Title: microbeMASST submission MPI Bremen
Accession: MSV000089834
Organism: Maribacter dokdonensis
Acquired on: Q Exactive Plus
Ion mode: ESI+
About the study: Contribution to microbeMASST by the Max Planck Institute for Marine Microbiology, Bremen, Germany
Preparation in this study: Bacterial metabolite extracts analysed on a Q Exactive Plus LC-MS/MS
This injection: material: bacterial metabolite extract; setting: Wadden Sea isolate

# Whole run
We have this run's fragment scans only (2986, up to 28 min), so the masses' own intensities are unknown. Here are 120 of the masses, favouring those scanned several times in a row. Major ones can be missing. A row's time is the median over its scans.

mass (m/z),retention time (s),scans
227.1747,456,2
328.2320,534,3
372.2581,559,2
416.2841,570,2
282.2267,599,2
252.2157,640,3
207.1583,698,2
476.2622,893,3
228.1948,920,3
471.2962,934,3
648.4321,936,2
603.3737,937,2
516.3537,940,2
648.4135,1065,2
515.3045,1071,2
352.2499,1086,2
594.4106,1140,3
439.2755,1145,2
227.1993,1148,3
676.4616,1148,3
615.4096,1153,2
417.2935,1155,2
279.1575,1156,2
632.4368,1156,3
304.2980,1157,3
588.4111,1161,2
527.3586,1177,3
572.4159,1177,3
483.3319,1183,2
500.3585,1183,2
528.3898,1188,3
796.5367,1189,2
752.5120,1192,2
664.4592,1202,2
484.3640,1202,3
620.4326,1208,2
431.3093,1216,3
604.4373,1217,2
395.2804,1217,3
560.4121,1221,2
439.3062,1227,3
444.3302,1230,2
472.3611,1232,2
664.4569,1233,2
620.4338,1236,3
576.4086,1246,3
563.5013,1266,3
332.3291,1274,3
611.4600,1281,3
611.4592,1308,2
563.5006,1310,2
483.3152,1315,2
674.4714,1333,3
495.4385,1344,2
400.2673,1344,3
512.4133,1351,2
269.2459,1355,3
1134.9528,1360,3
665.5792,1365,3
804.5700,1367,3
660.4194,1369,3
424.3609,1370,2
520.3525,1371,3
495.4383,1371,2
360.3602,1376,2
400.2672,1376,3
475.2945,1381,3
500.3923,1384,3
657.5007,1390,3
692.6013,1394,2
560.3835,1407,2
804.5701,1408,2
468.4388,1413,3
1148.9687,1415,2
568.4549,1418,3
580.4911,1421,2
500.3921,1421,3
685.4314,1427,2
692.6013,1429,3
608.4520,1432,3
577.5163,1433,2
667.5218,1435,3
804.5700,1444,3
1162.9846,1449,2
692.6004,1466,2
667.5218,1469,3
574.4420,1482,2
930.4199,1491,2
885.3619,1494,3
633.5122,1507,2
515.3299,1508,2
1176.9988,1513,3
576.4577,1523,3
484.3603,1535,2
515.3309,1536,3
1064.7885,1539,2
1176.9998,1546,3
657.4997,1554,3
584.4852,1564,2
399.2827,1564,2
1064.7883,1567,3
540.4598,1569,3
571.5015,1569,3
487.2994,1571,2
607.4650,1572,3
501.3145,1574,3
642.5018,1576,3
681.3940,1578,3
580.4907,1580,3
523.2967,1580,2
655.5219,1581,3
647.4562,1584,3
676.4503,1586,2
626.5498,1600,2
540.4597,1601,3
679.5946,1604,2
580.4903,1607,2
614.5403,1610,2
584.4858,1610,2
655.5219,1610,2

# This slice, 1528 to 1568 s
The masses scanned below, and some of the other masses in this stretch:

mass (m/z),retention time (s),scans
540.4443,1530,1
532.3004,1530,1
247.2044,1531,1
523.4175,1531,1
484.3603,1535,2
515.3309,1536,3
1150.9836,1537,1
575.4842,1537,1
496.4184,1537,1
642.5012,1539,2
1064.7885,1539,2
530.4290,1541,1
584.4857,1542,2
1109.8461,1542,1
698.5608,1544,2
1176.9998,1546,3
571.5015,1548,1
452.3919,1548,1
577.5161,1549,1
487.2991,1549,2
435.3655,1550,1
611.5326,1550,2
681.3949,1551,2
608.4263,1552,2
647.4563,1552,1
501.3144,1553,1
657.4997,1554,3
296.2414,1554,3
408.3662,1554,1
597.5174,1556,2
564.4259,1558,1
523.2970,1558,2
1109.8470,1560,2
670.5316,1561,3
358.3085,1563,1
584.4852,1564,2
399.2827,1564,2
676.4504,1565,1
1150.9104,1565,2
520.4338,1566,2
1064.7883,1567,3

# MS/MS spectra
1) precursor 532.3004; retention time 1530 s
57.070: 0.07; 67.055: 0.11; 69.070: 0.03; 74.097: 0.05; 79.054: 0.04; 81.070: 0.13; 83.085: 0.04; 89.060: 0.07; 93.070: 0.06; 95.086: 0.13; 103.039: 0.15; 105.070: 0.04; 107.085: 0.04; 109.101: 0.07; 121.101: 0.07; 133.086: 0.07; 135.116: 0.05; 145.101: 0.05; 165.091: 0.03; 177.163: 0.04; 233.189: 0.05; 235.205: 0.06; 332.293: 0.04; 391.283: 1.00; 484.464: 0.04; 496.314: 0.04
The ion is C26H47NO8P+. Class: Glycerophospholipids.
Peaks:
  391.283: C24H39O4+
  235.205: C16H27O+
  233.189: C16H25O+
  145.101: C11H13+
  135.116: C10H15+
  133.086: C6H13O3+
  121.101: C9H13+
  109.101: C8H13+
  103.039: C4H7O3+
  95.086: C7H11+
  93.070: C7H9+
  89.060: C4H9O2+
  83.085: C6H11+
  81.070: C6H9+
  79.054: C6H7+
  74.097: C4H12N+
  67.055: C5H7+
  57.070: C4H9+

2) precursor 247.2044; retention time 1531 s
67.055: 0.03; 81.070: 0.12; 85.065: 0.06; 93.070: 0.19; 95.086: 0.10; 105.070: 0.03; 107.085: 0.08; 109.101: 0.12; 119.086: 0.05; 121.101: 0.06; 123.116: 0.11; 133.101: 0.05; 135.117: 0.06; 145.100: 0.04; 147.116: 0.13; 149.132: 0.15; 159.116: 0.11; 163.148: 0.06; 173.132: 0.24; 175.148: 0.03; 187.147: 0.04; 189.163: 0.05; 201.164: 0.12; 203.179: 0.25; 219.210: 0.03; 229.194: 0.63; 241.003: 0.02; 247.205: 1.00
The ion is C17H27O+.
Peaks:
  247.205: C17H27O+ precursor
  229.194: C17H25+ (loss of H2O)
  219.210: C16H27+ (loss of CO)
  203.179: C15H23+ (loss of C2H4O)
  201.164: C15H21+ (loss of C2H6O)
  189.163: C14H21+ (loss of C3H6O)
  187.147: C14H19+ (loss of C3H8O)
  175.148: C13H19+ (loss of C4H8O)
  173.132: C13H17+ (loss of C4H10O)
  163.148: C12H19+ (loss of C5H8O)
  159.116: C12H15+ (loss of C5H12O)
  149.132: C11H17+ (loss of C6H10O)
  147.116: C11H15+
  145.100: C11H13+
  135.117: C10H15+
  133.101: C10H13+
  123.116: C9H15+
  121.101: C9H13+
  119.086: C9H11+
  109.101: C8H13+
  107.085: C8H11+
  105.070: C8H9+
  95.086: C7H11+
  93.070: C7H9+
  85.065: C5H9O+
  81.070: C6H9+
  67.055: C5H7+

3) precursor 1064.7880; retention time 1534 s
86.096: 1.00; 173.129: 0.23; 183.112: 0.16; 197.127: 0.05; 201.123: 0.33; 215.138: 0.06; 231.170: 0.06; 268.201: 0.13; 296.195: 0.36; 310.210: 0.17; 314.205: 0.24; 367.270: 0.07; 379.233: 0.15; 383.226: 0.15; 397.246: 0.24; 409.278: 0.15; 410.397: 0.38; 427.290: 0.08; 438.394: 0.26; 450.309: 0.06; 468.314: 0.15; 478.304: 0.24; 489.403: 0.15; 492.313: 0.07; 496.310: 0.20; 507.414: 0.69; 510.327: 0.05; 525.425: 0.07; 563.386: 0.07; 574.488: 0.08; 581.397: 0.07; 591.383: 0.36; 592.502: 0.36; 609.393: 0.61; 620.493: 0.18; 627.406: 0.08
By mass alone: 173.129 C8H17N2O2+, 86.096 C5H12N+. Often a marker: 86.096 (leucine or isoleucine immonium); isomers are possible.

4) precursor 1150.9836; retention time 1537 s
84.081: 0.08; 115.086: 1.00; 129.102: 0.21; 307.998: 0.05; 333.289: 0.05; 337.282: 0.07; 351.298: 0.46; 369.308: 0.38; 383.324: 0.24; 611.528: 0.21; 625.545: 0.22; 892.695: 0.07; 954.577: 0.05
By mass alone: 129.102 C6H13N2O+, 115.086 C5H11N2O+, 84.081 C5H10N+.

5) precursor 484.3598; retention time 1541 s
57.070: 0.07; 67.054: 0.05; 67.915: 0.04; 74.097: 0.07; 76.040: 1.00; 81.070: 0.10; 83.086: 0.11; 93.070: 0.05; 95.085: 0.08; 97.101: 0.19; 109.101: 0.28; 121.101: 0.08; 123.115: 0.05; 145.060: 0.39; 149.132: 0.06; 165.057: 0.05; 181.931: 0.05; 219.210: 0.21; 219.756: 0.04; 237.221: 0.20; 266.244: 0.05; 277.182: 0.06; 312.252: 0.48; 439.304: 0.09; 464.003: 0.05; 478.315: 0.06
Ion C27H50NO6+, likely [M+H]+ of C27H49NO6; structure open.
Peaks:
  439.304: C25H43O6+ (loss of C2H7N)
  312.252: C18H34NO3+
  237.221: C16H29O+
  219.210: C16H27+
  149.132: C11H17+
  121.101: C9H13+
  109.101: C8H13+
  97.101: C7H13+
  95.085: C7H11+
  93.070: C7H9+
  83.086: C6H11+
  81.070: C6H9+
  76.040: C2H6NO2+
  74.097: C4H12N+
  67.054: C5H7+
  57.070: C4H9+

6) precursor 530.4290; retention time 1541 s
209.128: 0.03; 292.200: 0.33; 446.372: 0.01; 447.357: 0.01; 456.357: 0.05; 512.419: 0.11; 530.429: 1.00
Ion C32H56N3O3+, likely [M+H]+ of C32H55N3O3; structure open.
Candidates for C32H55N3O3 [M+H]+, with the chance of each:
  CCCCCCCCCCCCCCCC(=O)Nc1cc(NC(=O)C(C)(C)C)cc(NC(=O)C(C)(C)C)c1 (in silico) 17%
  other 83%
Peaks:
  530.429: C32H56N3O3+ precursor
  512.419: C32H54N3O2+ (loss of H2O)
  456.357: C28H46N3O2+ (loss of C4H10O)
  447.357: C27H47N2O3+ (loss of C5H9N)
  292.200: C16H26N3O2+
  209.128: C11H17N2O2+

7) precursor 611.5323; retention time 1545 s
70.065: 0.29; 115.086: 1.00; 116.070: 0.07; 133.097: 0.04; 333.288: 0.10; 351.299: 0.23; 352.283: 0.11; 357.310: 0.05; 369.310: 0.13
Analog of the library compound (CCCCCCCCCCCCCCC(=O)OC(CCCCCCC)CCCCCCC(=O)NC(CCCN)C(=O)O); mass difference +14.0157, +CH2. 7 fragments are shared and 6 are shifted. Formula C36H70N2O5, [M+H]+. Most simply one more CH2 (methylated form or homolog), position undetermined. The formula is firmer than the structure.
Peaks:
  369.310: C21H41N2O3+
  357.310: C20H41N2O3+
  352.283: C21H38NO3+
  351.299: C21H39N2O2+
  333.288: C21H37N2O+
  133.097: C5H13N2O2+
  116.070: C5H10NO2+
  115.086: C5H11N2O+
  70.065: C4H8N+

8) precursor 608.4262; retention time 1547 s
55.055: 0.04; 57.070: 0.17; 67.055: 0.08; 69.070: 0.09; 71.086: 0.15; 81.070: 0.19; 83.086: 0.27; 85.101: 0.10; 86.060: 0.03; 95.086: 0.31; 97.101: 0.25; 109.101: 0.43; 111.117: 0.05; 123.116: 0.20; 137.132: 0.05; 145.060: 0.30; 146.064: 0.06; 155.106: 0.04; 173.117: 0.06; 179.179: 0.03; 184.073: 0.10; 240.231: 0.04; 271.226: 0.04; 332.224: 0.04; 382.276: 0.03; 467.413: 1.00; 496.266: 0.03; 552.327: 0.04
The ion is C31H63NO8P+. Class: Glycerophospholipids.
Peaks:
  184.073: C5H15NO4P+
  173.117: C9H17O3+
  137.132: C10H17+
  123.116: C9H15+
  111.117: C8H15+
  109.101: C8H13+
  97.101: C7H13+
  95.086: C7H11+
  85.101: C6H13+
  83.086: C6H11+
  81.070: C6H9+
  71.086: C5H11+
  69.070: C5H9+
  67.055: C5H7+
  57.070: C4H9+
  55.055: C4H7+

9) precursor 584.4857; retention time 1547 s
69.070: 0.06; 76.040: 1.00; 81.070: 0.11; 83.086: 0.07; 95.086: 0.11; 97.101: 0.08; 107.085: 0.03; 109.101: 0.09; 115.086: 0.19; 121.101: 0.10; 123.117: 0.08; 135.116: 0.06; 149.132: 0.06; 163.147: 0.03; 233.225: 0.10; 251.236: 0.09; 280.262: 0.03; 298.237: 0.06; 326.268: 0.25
Ion C34H66NO6+, likely [M+H]+ of C34H65NO6; structure open. Class: Carboxylic acids and derivatives.
Candidates for C34H65NO6 [M+H]+, with the chance of each:
  CC(C)CCCCCCCCCCCC(CC(=O)NCC(=O)O)OC(=O)CC(O)CCCCCCCCCC(C)C (in silico) 12%
  other 88%
Peaks:
  326.268: C19H36NO3+
  298.237: C17H32NO3+
  251.236: C17H31O+
  149.132: C11H17+
  135.116: C10H15+
  123.117: C9H15+
  121.101: C9H13+
  109.101: C8H13+
  97.101: C7H13+
  95.086: C7H11+
  83.086: C6H11+
  81.070: C6H9+
  76.040: C2H6NO2+
  69.070: C5H9+

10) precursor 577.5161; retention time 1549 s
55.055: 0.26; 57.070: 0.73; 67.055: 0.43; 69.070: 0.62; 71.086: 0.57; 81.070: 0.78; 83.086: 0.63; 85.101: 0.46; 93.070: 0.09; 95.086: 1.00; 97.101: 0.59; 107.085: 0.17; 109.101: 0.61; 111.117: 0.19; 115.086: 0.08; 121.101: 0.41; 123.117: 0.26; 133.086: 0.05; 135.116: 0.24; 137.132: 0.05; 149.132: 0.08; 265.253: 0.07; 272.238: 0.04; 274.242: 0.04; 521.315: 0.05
Tentative composition C37H69O4+.
Peaks:
  265.253: C18H33O+
  149.132: C11H17+
  137.132: C10H17+
  135.116: C10H15+
  123.117: C9H15+
  121.101: C9H13+
  111.117: C8H15+
  109.101: C8H13+
  107.085: C8H11+
  97.101: C7H13+
  95.086: C7H11+
  93.070: C7H9+
  85.101: C6H13+
  83.086: C6H11+
  81.070: C6H9+
  71.086: C5H11+
  69.070: C5H9+
  67.055: C5H7+
  57.070: C4H9+
  55.055: C4H7+

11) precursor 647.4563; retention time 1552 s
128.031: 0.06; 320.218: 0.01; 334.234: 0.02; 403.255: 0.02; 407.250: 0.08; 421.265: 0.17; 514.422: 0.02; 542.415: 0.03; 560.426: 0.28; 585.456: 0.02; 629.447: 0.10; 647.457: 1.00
Ion C35H64N2NaO7+, likely [M+Na]+ of C35H64N2O7; structure open. Class: Carboxylic acids and derivatives.
Candidates for C35H64N2O7 [M+Na]+, with the chance of each:
  CCCCC=CCCCCCCCC(=O)OC(CCCCCCCC)CCCCCCC(=O)NCC(=O)NC(CO)C(=O)O 18%
  CC(C)CCCCCCCC=CCCC(=O)OC(CCCCCCCCCC(C)C)CC(=O)NCC(=O)NC(CO)C(=O)O (in silico) 9%
  CCCCCC=CCCCCCCCC(=O)OC(CCCCCCC)CCCCCCC(=O)NCC(=O)NC(CO)C(=O)O 5%
  other 68%
Peaks:
  647.457: C35H64N2NaO7+ precursor
  629.447: C35H62N2NaO6+ (loss of H2O)
  560.426: C32H59NNaO5+ (loss of C3H5NO2)
  542.415: C32H57NNaO4+
  514.422: C31H57NNaO3+
  421.265: C21H38N2NaO5+
  407.250: C20H36N2NaO5+
  403.255: C21H36N2NaO4+
  334.234: C18H33NNaO3+
  320.218: C17H31NNaO3+
  128.031: C3H7NNaO3+

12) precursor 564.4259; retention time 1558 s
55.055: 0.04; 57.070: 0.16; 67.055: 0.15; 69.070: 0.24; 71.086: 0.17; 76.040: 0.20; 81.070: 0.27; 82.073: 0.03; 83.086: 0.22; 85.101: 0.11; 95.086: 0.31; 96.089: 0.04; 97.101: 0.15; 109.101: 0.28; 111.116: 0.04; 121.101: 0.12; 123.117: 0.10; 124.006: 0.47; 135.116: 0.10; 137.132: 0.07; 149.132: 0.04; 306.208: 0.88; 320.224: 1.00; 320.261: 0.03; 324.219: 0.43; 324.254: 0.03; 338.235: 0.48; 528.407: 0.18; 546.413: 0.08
Tentative composition C30H62NO6S+.
Peaks:
  528.407: C30H58NO4S+ (loss of 2 H2O)
  338.235: C16H36NO4S+
  324.219: C15H34NO4S+
  320.224: C16H34NO3S+
  306.208: C15H32NO3S+
  137.132: C10H17+
  135.116: C10H15+
  124.006: C2H6NO3S+
  123.117: C9H15+
  121.101: C9H13+
  109.101: C8H13+
  97.101: C7H13+
  95.086: C7H11+
  85.101: C6H13+
  83.086: C6H11+
  81.070: C6H9+
  76.040: C2H6NO2+
  71.086: C5H11+
  69.070: C5H9+
  67.055: C5H7+
  57.070: C4H9+

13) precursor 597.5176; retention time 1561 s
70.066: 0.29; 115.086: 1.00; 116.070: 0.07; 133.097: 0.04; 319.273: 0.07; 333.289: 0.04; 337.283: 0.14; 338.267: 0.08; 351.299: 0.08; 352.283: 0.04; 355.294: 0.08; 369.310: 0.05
Ion C35H69N2O5+, likely [M+H]+ of C35H68N2O5; structure open. Class: Carboxylic acids and derivatives.
Candidates for C35H68N2O5 [M+H]+, with the chance of each:
  CCCCCCCCCCCCC(CC(=O)NC(CCCN)C(=O)O)OC(=O)CCCCCCCCCCCC(C)C (in silico) 10%
  CC(C)CCCCCCCCCCCC(=O)OC(CCCCCCCCCC(C)C)CC(=O)NC(CCCN)C(=O)O (in silico) 5%
  CCCCCCCCCCCCCCC(=O)OC(CCCCCCC)CCCCCCC(=O)NC(CCCN)C(=O)O 3%
  5-amino-2-(9-undecanoyloxynonadecanoylamino)pentanoic acid, CCCCCCCCCCC(=O)OC(CCCCCCCCCC)CCCCCCCC(=O)NC(CCCN)C(=O)O 3%
  other 79%
Peaks:
  369.310: C21H41N2O3+
  355.294: C20H39N2O3+
  351.299: C21H39N2O2+
  337.283: C20H37N2O2+
  319.273: C20H35N2O+
  133.097: C5H13N2O2+
  116.070: C5H10NO2+
  115.086: C5H11N2O+
  70.066: C4H8N+

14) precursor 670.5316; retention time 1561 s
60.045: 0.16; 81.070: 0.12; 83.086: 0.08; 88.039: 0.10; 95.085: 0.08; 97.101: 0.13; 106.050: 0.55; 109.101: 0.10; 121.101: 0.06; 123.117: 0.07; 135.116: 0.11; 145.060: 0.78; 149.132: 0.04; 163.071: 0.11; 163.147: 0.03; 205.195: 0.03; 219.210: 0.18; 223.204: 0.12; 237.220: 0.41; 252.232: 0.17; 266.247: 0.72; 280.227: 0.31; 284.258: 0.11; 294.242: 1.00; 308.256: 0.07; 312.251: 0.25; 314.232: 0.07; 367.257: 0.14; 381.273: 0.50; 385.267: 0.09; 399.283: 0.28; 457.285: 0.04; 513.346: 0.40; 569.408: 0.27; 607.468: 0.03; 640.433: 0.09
Tentatively CCCCCCCCC=CCCCCCCCCCC(=O)OC(CCCCC)CCCCCC(=O)NCC(=O)NC(CO)C(=O)O or a related isomer (C37H68N2O7, [M+NH4]+). Class: Carboxylic acids and derivatives.
Peaks:
  399.283: C21H39N2O5+
  381.273: C21H37N2O4+
  367.257: C20H35N2O4+
  314.232: C17H32NO4+
  294.242: C18H32NO2+
  284.258: C17H34NO2+
  280.227: C17H30NO2+
  266.247: C17H32NO+
  252.232: C16H30NO+
  237.220: C16H29O+
  219.210: C16H27+
  163.071: C5H11N2O4+
  145.060: C5H9N2O3+
  135.116: C10H15+
  123.117: C9H15+
  121.101: C9H13+
  109.101: C8H13+
  106.050: C3H8NO3+
  97.101: C7H13+
  95.085: C7H11+
  88.039: C3H6NO2+
  83.086: C6H11+
  81.070: C6H9+
  60.045: C2H6NO+

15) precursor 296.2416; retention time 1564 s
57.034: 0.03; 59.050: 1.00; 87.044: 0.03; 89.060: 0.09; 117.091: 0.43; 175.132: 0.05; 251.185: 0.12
Ion C14H34NO5+, likely [M+NH4]+ of C14H30O5; structure open.
Candidates for C14H30O5 [M+NH4]+, with the chance of each:
  CCOCC(C)OCC(C)OCC(C)OCC(C)O 27%
  2-[2-[2-(2-ethoxypropoxy)propoxy]propoxy]propan-1-ol, CCOC(C)COC(C)COC(C)COC(C)CO 8%
  CCOCCCOCCCOCCCOCCCO (in silico) 3%
  other 62%
Peaks:
  251.185: C12H27O5+ (loss of C2H7N)
  117.091: C6H13O2+
  89.060: C4H9O2+
  59.050: C3H7O+

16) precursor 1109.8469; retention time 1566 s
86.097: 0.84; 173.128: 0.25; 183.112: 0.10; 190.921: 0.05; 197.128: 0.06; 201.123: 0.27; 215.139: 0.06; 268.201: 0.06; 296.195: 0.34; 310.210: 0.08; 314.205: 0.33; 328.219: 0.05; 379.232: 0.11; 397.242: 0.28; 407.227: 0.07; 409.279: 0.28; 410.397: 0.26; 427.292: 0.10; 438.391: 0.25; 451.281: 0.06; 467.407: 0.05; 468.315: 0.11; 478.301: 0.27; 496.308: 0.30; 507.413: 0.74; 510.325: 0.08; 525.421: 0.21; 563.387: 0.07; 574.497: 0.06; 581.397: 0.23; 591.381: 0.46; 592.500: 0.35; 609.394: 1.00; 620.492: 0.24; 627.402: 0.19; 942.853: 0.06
By mass alone: 173.128 C8H17N2O2+, 86.097 C5H12N+. Often a marker: 86.097 (leucine or isoleucine immonium); isomers are possible.

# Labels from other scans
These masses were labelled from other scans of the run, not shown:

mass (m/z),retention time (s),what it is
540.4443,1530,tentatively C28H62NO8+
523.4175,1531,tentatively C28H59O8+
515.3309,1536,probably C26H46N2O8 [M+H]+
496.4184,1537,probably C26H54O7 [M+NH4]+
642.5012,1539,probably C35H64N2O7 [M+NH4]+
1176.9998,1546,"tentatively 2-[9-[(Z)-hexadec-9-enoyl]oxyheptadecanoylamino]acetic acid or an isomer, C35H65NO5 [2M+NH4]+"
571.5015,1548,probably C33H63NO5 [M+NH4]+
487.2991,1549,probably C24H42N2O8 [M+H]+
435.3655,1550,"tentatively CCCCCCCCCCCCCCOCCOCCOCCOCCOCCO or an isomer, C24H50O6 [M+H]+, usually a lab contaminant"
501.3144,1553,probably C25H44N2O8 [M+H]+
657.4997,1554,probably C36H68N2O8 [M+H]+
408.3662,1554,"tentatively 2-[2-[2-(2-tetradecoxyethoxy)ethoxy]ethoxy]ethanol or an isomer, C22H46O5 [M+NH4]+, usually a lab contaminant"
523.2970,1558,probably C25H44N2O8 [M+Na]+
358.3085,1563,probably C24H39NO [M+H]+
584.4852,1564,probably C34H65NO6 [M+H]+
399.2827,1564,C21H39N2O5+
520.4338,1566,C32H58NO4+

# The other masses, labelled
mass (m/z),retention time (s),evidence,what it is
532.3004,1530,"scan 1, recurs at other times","C26H47NO8P+ (perhaps background, or a peak's tail)"
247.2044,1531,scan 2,C17H27O+
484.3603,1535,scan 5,probably C27H49NO6 [M+H]+
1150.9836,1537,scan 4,unknown
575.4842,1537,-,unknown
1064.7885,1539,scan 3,unknown
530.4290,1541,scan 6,probably C32H55N3O3 [M+H]+
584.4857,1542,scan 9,probably C34H65NO6 [M+H]+
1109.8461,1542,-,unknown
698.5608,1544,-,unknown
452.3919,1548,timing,"probably [M+NH4]+ of the molecule that gives 435.3655 (tentatively CCCCCCCCCCCCCCOCCOCCOCCOCCOCCO or an isomer), usually a lab contaminant"
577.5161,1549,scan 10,tentatively C37H69O4+
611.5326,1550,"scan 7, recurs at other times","probably C36H70N2O5 [M+H]+ (perhaps background, or a peak's tail)"
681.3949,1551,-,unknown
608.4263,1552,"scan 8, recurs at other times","C31H63NO8P+ (perhaps background, or a peak's tail)"
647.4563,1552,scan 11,probably C35H64N2O7 [M+Na]+
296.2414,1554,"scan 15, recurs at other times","probably C14H30O5 [M+NH4]+ (perhaps background, or a peak's tail)"
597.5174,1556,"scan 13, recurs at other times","probably C35H68N2O5 [M+H]+ (perhaps background, or a peak's tail)"
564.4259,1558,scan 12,tentatively C30H62NO6S+
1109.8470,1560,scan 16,unknown
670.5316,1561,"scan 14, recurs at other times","tentatively CCCCCCCCC=CCCCCCCCCCC(=O)OC(CCCCC)CCCCCC(=O)NCC(=O)NC(CO)C(=O)O or an isomer, C37H68N2O7 [M+NH4]+ (perhaps background, or a peak's tail)"
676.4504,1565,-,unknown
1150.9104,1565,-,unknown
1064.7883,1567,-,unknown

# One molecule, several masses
- At 1550 s, 2 masses probably come from one molecule, tentatively CCCCCCCCCCCCCCOCCOCCOCCOCCOCCO or an isomer (C24H50O6), usually a lab contaminant: 435.3655 [M+H]+ and 452.3919 [M+NH4]+.